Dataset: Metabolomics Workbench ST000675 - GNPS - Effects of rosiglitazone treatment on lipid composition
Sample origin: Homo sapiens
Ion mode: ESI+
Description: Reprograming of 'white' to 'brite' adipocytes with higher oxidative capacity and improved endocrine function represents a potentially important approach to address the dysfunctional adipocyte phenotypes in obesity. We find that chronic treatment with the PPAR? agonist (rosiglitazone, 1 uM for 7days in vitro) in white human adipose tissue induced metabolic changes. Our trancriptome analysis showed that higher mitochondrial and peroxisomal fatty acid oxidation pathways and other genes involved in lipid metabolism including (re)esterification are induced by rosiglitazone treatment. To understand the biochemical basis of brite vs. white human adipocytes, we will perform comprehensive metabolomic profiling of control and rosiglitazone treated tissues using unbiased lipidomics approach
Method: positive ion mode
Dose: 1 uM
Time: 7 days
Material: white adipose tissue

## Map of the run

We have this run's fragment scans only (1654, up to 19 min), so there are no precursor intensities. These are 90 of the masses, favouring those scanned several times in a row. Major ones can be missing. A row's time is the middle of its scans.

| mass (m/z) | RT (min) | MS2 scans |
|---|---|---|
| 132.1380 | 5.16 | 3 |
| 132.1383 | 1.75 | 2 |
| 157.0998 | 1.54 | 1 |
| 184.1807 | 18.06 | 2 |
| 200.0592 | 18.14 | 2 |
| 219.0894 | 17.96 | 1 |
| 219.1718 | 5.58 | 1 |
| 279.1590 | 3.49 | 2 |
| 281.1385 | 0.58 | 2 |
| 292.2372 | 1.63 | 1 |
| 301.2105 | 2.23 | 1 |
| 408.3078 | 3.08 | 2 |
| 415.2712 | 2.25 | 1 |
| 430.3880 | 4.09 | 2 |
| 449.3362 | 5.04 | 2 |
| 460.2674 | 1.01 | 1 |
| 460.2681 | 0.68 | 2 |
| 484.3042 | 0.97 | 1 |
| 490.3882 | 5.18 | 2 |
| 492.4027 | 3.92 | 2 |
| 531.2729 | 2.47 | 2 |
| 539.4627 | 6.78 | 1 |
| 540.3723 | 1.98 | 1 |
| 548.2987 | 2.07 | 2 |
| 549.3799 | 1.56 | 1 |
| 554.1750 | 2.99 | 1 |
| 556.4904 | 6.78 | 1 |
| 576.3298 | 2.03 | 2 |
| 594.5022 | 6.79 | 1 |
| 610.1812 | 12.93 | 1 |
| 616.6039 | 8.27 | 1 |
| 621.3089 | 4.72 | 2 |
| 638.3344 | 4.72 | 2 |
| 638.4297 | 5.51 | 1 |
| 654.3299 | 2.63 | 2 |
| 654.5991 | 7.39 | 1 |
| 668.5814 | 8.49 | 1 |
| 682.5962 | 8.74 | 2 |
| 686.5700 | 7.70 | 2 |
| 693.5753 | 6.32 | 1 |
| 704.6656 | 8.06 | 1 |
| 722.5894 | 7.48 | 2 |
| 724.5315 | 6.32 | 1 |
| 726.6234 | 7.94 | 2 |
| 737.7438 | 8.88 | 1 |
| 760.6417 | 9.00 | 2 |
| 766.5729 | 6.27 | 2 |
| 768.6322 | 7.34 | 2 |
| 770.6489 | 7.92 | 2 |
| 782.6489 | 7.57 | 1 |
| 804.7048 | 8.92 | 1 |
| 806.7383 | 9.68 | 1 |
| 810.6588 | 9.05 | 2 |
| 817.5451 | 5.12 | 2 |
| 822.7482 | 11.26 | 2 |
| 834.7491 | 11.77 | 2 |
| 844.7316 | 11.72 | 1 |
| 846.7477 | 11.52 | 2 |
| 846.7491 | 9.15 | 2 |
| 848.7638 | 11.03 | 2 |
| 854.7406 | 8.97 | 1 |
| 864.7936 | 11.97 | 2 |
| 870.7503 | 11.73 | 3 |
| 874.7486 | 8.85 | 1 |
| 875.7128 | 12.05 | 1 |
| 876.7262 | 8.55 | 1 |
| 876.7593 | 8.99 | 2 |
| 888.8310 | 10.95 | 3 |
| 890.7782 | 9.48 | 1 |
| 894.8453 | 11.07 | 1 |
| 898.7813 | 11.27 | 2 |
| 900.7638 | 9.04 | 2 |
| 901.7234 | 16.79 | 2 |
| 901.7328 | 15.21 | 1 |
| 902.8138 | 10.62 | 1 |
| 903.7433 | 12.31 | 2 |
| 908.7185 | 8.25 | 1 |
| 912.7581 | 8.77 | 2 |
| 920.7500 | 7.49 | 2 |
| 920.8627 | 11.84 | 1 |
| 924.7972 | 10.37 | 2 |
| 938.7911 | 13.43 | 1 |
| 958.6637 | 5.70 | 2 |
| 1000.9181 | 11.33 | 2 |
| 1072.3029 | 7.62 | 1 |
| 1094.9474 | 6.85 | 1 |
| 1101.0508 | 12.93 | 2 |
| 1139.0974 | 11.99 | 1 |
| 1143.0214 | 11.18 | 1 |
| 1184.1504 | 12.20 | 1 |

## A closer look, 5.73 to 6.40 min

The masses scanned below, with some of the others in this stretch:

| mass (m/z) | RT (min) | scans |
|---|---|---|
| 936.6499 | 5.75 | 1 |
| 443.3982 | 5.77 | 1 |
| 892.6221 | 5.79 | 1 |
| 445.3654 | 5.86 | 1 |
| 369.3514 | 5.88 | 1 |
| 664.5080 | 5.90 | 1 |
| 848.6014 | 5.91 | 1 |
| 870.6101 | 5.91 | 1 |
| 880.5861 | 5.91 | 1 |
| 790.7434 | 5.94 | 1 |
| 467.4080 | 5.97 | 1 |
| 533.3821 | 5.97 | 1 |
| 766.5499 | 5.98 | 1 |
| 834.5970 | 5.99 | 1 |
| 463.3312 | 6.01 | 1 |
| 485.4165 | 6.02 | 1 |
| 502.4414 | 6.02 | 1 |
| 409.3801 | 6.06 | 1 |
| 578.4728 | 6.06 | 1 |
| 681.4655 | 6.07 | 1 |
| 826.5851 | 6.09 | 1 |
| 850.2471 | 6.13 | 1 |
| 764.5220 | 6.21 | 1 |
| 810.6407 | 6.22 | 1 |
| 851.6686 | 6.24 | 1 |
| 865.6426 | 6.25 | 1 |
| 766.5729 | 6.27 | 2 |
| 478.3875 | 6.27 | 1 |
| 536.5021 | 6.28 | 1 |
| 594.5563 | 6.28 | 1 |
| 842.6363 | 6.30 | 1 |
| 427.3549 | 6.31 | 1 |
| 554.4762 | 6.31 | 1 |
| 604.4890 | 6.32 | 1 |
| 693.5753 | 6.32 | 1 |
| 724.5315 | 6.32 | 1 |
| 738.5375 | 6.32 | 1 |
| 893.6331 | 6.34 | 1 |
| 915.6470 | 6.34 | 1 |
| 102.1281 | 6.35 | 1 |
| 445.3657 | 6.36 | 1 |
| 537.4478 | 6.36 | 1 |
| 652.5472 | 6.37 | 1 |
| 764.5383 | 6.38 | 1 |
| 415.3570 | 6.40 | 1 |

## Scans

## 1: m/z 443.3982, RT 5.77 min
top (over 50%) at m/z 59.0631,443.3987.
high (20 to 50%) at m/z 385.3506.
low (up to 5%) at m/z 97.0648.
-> Ion formula probably C29H51N2O+.

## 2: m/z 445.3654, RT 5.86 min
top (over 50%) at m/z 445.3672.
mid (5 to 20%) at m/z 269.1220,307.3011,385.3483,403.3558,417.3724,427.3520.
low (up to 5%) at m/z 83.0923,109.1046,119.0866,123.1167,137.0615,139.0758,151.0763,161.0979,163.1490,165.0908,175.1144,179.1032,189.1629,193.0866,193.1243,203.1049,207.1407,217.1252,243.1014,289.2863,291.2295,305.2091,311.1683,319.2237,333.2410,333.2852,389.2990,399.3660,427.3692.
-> Ion formula probably C29H49O3+. (p = 0.78).
Peak formulas, by exact mass: m/z 445.3672 precursor; m/z 417.3724 C28H49O2+ (loss of CO); m/z 403.3558 C27H47O2+ (loss of C2H2O); m/z 399.3660 C28H47O+ (loss of CH2O2); m/z 385.3483 C27H45O+ (loss of C2H4O2); m/z 333.2410 C21H33O3+ (loss of C8H16); m/z 307.3011 C21H39O+ (loss of C8H10O2); m/z 193.1243 C12H17O2+; m/z 193.0866 C11H13O3+; m/z 189.1629 C14H21+; m/z 165.0908 C10H13O2+; m/z 163.1490 C12H19+; m/z 161.0979 C11H13O+; m/z 151.0763 C9H11O2+; m/z 139.0758 C8H11O2+; m/z 137.0615 C8H9O2+; m/z 123.1167 C9H15+; m/z 119.0866 C9H11+

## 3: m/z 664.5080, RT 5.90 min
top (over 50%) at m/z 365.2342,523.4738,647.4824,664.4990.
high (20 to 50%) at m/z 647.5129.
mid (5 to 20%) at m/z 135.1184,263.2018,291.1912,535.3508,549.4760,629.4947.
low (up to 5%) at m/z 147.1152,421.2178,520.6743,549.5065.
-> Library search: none. Ranked ion formulas (unconfirmed): C34H70N3O9+, score 0.22. Low-mass fragments fit 135.1184 C10H15+.

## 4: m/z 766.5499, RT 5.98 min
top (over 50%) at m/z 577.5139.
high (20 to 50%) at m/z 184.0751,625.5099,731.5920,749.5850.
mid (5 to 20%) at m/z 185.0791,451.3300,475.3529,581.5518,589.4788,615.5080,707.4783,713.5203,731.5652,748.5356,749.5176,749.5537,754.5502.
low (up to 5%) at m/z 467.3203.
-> Ion formula probably C40H81NO10P+. A better scan would help confirm this. (p = 0.62).
Peak formulas, by exact mass: m/z 625.5099 C37H69O7+; m/z 589.4788 C37H66O3P+; m/z 581.5518 C37H73O4+ (loss of C3H8NO6P)

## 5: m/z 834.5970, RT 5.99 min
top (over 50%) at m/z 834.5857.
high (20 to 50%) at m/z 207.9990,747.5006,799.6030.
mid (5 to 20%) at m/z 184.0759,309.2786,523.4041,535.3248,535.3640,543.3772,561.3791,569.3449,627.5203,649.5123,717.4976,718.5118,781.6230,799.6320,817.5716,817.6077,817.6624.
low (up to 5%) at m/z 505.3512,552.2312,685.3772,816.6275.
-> Ion formula probably C48H85NO8P+.

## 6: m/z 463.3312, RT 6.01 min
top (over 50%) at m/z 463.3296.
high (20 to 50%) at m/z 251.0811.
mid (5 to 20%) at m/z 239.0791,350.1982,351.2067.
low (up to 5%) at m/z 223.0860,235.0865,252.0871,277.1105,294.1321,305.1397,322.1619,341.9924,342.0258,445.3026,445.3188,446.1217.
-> Tentatively 1,4-bis(octylamino)anthracene-9,10-dione, CCCCCCCCNc1ccc(NCCCCCCCC)c2c1C(=O)c1ccccc1C2=O or a related isomer (C30H42N2O2, [M+H]+). (p = 0.52).
Peak formulas, by exact mass: m/z 463.3296 precursor; m/z 351.2067 C22H27N2O2+ (loss of C8H16); m/z 251.0811 C15H11N2O2+; m/z 235.0865 C15H11N2O+; m/z 223.0860 C14H11N2O+
Ranked candidates for C30H42N2O2 [M+H]+: 1,4-bis(octylamino)anthracene-9,10-dione, CCCCCCCCNc1ccc(NCCCCCCCC)c2c1C(=O)c1ccccc1C2=O 0.26; 1,4-bis(2-ethylhexylamino)anthracene-9,10-dione, CCCCC(CC)CNc1ccc(NCC(CC)CCCC)c2c1C(=O)c1ccccc1C2=O 0.26; other 0.48

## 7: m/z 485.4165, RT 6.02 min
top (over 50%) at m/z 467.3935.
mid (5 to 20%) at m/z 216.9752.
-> Composition C29H57O5+; not identified further. Another ion of the same compound would help confirm this.

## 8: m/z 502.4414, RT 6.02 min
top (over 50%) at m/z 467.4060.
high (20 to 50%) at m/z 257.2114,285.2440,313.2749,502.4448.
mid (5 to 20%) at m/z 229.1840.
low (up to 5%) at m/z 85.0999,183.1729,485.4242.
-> Fragments are those of a diacylglycerol. Mass fits DG 26:0, C29H56O5, as [M+NH4]+. Sum composition; the individual chains are not resolved.
Peak formulas, by exact mass: m/z 502.4448 precursor; m/z 485.4242 C29H57O5+ (loss of NH3); m/z 313.2749 C19H37O3+ (loss of C10H23NO2); m/z 285.2440 C17H33O3+; m/z 257.2114 C15H29O3+

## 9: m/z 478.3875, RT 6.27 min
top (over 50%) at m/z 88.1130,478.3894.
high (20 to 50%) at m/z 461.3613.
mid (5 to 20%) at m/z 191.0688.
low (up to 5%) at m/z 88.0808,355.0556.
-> Ion formula probably C29H52NO4+. (p = 0.73).
Peak formulas, by exact mass: m/z 478.3894 precursor; m/z 461.3613 C29H49O4+ (loss of NH3); m/z 88.1130 C5H14N+

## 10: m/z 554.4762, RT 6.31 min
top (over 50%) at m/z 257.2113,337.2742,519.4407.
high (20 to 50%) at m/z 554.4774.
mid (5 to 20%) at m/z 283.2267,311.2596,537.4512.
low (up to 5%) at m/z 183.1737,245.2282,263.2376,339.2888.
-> [M+NH4]+ of DG 12:0_18:2, C33H60O5 (rule-based lipid annotation). Double-bond positions are not determined.
Peak formulas, by exact mass: m/z 554.4774 precursor; m/z 537.4512 C33H61O5+ (loss of NH3); m/z 519.4407 C33H59O4+ (loss of H2O + NH3); m/z 337.2742 C21H37O3+; m/z 311.2596 C19H35O3+; m/z 283.2267 C17H31O3+; m/z 263.2376 C18H31O+; m/z 257.2113 C15H29O3+

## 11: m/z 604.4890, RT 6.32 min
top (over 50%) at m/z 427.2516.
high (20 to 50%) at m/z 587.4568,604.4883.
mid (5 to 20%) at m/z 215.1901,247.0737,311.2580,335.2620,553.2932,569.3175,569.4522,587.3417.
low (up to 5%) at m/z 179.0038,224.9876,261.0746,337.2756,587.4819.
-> Composition C37H66NO5+; not identified further. A better scan would help confirm this.

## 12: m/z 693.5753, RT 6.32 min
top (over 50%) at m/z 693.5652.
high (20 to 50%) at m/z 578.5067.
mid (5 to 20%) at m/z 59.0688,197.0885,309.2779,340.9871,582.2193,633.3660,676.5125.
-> Ion formula probably C41H77N2O6+. Another ion of the same compound would help confirm this. (p = 0.77).
Peak formulas, by exact mass: m/z 309.2779 C20H37O2+

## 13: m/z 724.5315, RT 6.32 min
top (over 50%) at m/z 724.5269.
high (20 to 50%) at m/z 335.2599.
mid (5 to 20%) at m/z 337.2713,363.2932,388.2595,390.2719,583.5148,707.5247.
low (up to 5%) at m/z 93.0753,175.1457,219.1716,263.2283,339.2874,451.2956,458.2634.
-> Likely formula C41H74NO7P ([M+H]+, ion C41H75NO7P+). (p = 0.97). Likely class: Glycerophospholipids.
Peak formulas, by exact mass: m/z 724.5269 precursor; m/z 583.5148 C39H67O3+ (loss of C2H8NO4P); m/z 451.2956 C26H44O4P+; m/z 388.2595 C20H39NO4P+; m/z 335.2599 C21H35O3+

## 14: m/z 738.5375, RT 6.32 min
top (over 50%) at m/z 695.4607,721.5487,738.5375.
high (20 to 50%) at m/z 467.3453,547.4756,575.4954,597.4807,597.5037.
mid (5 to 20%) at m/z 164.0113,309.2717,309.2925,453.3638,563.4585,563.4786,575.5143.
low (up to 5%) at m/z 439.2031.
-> Ion formula probably C40H78NNaO7P+. Another ion of the same compound would help confirm this.

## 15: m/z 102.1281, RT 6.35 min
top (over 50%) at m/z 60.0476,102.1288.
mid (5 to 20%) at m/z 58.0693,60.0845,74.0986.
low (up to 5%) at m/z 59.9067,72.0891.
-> Ion formula probably C6H16N+.

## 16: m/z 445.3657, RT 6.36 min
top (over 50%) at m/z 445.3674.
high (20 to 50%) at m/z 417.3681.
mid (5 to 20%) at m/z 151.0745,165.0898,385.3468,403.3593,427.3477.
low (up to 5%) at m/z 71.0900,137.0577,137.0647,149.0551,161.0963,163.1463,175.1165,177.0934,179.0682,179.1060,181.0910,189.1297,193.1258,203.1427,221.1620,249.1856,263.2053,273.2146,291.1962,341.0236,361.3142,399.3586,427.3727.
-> Composition C29H49O3+; not identified further. A better scan would help confirm this.

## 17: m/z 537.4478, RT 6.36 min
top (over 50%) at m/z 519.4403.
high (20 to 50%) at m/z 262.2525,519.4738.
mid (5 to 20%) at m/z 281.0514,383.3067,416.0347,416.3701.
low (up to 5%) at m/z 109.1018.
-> Appears at about the same time as scan 10, and together they fit one molecule, C33H60O5, as [M+NH4]+ there and [M+H]+ here. The ion is then C33H61O5+.
Peak formulas, by exact mass: m/z 519.4403 C33H59O4+ (loss of H2O)

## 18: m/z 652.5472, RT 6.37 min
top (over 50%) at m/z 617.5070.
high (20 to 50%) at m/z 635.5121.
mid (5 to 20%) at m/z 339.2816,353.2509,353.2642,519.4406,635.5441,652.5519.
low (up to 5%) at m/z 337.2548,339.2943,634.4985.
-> Ion formula probably C39H74NO6+.

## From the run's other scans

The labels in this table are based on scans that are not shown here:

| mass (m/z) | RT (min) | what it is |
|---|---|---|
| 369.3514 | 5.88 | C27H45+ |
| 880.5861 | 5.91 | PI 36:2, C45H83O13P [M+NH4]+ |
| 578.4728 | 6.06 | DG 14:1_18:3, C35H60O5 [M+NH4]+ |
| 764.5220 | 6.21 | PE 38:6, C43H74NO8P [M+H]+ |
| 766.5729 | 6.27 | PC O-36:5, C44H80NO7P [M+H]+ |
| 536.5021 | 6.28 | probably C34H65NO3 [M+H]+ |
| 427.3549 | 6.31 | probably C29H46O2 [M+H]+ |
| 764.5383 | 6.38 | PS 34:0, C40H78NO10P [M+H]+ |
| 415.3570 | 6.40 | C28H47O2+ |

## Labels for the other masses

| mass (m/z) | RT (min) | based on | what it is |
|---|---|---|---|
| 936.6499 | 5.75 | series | probably an ethoxylated polymer, one of a series 44.026 Da apart in neutral mass |
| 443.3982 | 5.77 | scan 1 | tentatively C29H51N2O+ |
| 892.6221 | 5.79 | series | probably an ethoxylated polymer, one of a series 44.026 Da apart in neutral mass |
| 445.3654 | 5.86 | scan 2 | tentatively C29H49O3+ |
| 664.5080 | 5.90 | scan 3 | unknown |
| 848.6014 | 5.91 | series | probably an ethoxylated polymer, one of a series 44.026 Da apart in neutral mass |
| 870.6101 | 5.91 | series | probably an ethoxylated polymer, one of a series 44.026 Da apart in neutral mass |
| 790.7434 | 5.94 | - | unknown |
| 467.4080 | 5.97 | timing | probably [M+H-H2O]+ of the molecule that gives 502.4414 (DG 26:0) |
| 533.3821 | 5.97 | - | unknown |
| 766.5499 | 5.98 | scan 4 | tentatively C40H81NO10P+ |
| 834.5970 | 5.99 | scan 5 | tentatively C48H85NO8P+ |
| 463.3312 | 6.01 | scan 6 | tentatively 1,4-bis(octylamino)anthracene-9,10-dione or an isomer, C30H42N2O2 [M+H]+, usually a lab contaminant |
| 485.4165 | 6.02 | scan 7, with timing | probably [M+H]+ of the molecule that gives 502.4414 (DG 26:0) |
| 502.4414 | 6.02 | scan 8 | DG 26:0, C29H56O5 [M+NH4]+ |
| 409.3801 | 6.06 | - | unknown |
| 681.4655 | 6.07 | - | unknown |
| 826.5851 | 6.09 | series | probably an ethoxylated polymer, one of a series 44.026 Da apart in neutral mass |
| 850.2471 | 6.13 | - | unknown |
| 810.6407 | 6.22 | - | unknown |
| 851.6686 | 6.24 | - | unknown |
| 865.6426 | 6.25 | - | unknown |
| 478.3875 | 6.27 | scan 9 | tentatively C29H52NO4+ |
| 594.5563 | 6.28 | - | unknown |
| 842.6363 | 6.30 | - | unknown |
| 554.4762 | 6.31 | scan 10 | DG 12:0_18:2, C33H60O5 [M+NH4]+ |
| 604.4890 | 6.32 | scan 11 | probably C37H66NO5+ |
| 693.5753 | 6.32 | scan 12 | tentatively C41H77N2O6+ |
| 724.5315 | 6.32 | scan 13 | probably C41H74NO7P [M+H]+ |
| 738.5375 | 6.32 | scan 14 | tentatively C40H78NNaO7P+ |
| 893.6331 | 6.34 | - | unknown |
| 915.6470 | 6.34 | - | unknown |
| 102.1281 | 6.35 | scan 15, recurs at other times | tentatively C6H16N+ (perhaps background, or a peak's tail) |
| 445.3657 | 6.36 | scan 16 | probably C29H49O3+ |
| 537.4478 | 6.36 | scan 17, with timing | probably [M+H]+ of the molecule that gives 554.4762 (DG 12:0_18:2) |
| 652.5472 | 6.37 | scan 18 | tentatively C39H74NO6+ |

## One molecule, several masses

- At 6.02 min, 3 masses probably come from one molecule, DG 26:0 (C29H56O5): 502.4414 [M+NH4]+, 485.4165 [M+H]+ and 467.4080 [M+H-H2O]+.
- At 6.31 min, 2 masses probably come from one molecule, DG 12:0_18:2 (C33H60O5): 554.4762 [M+NH4]+ and 537.4478 [M+H]+.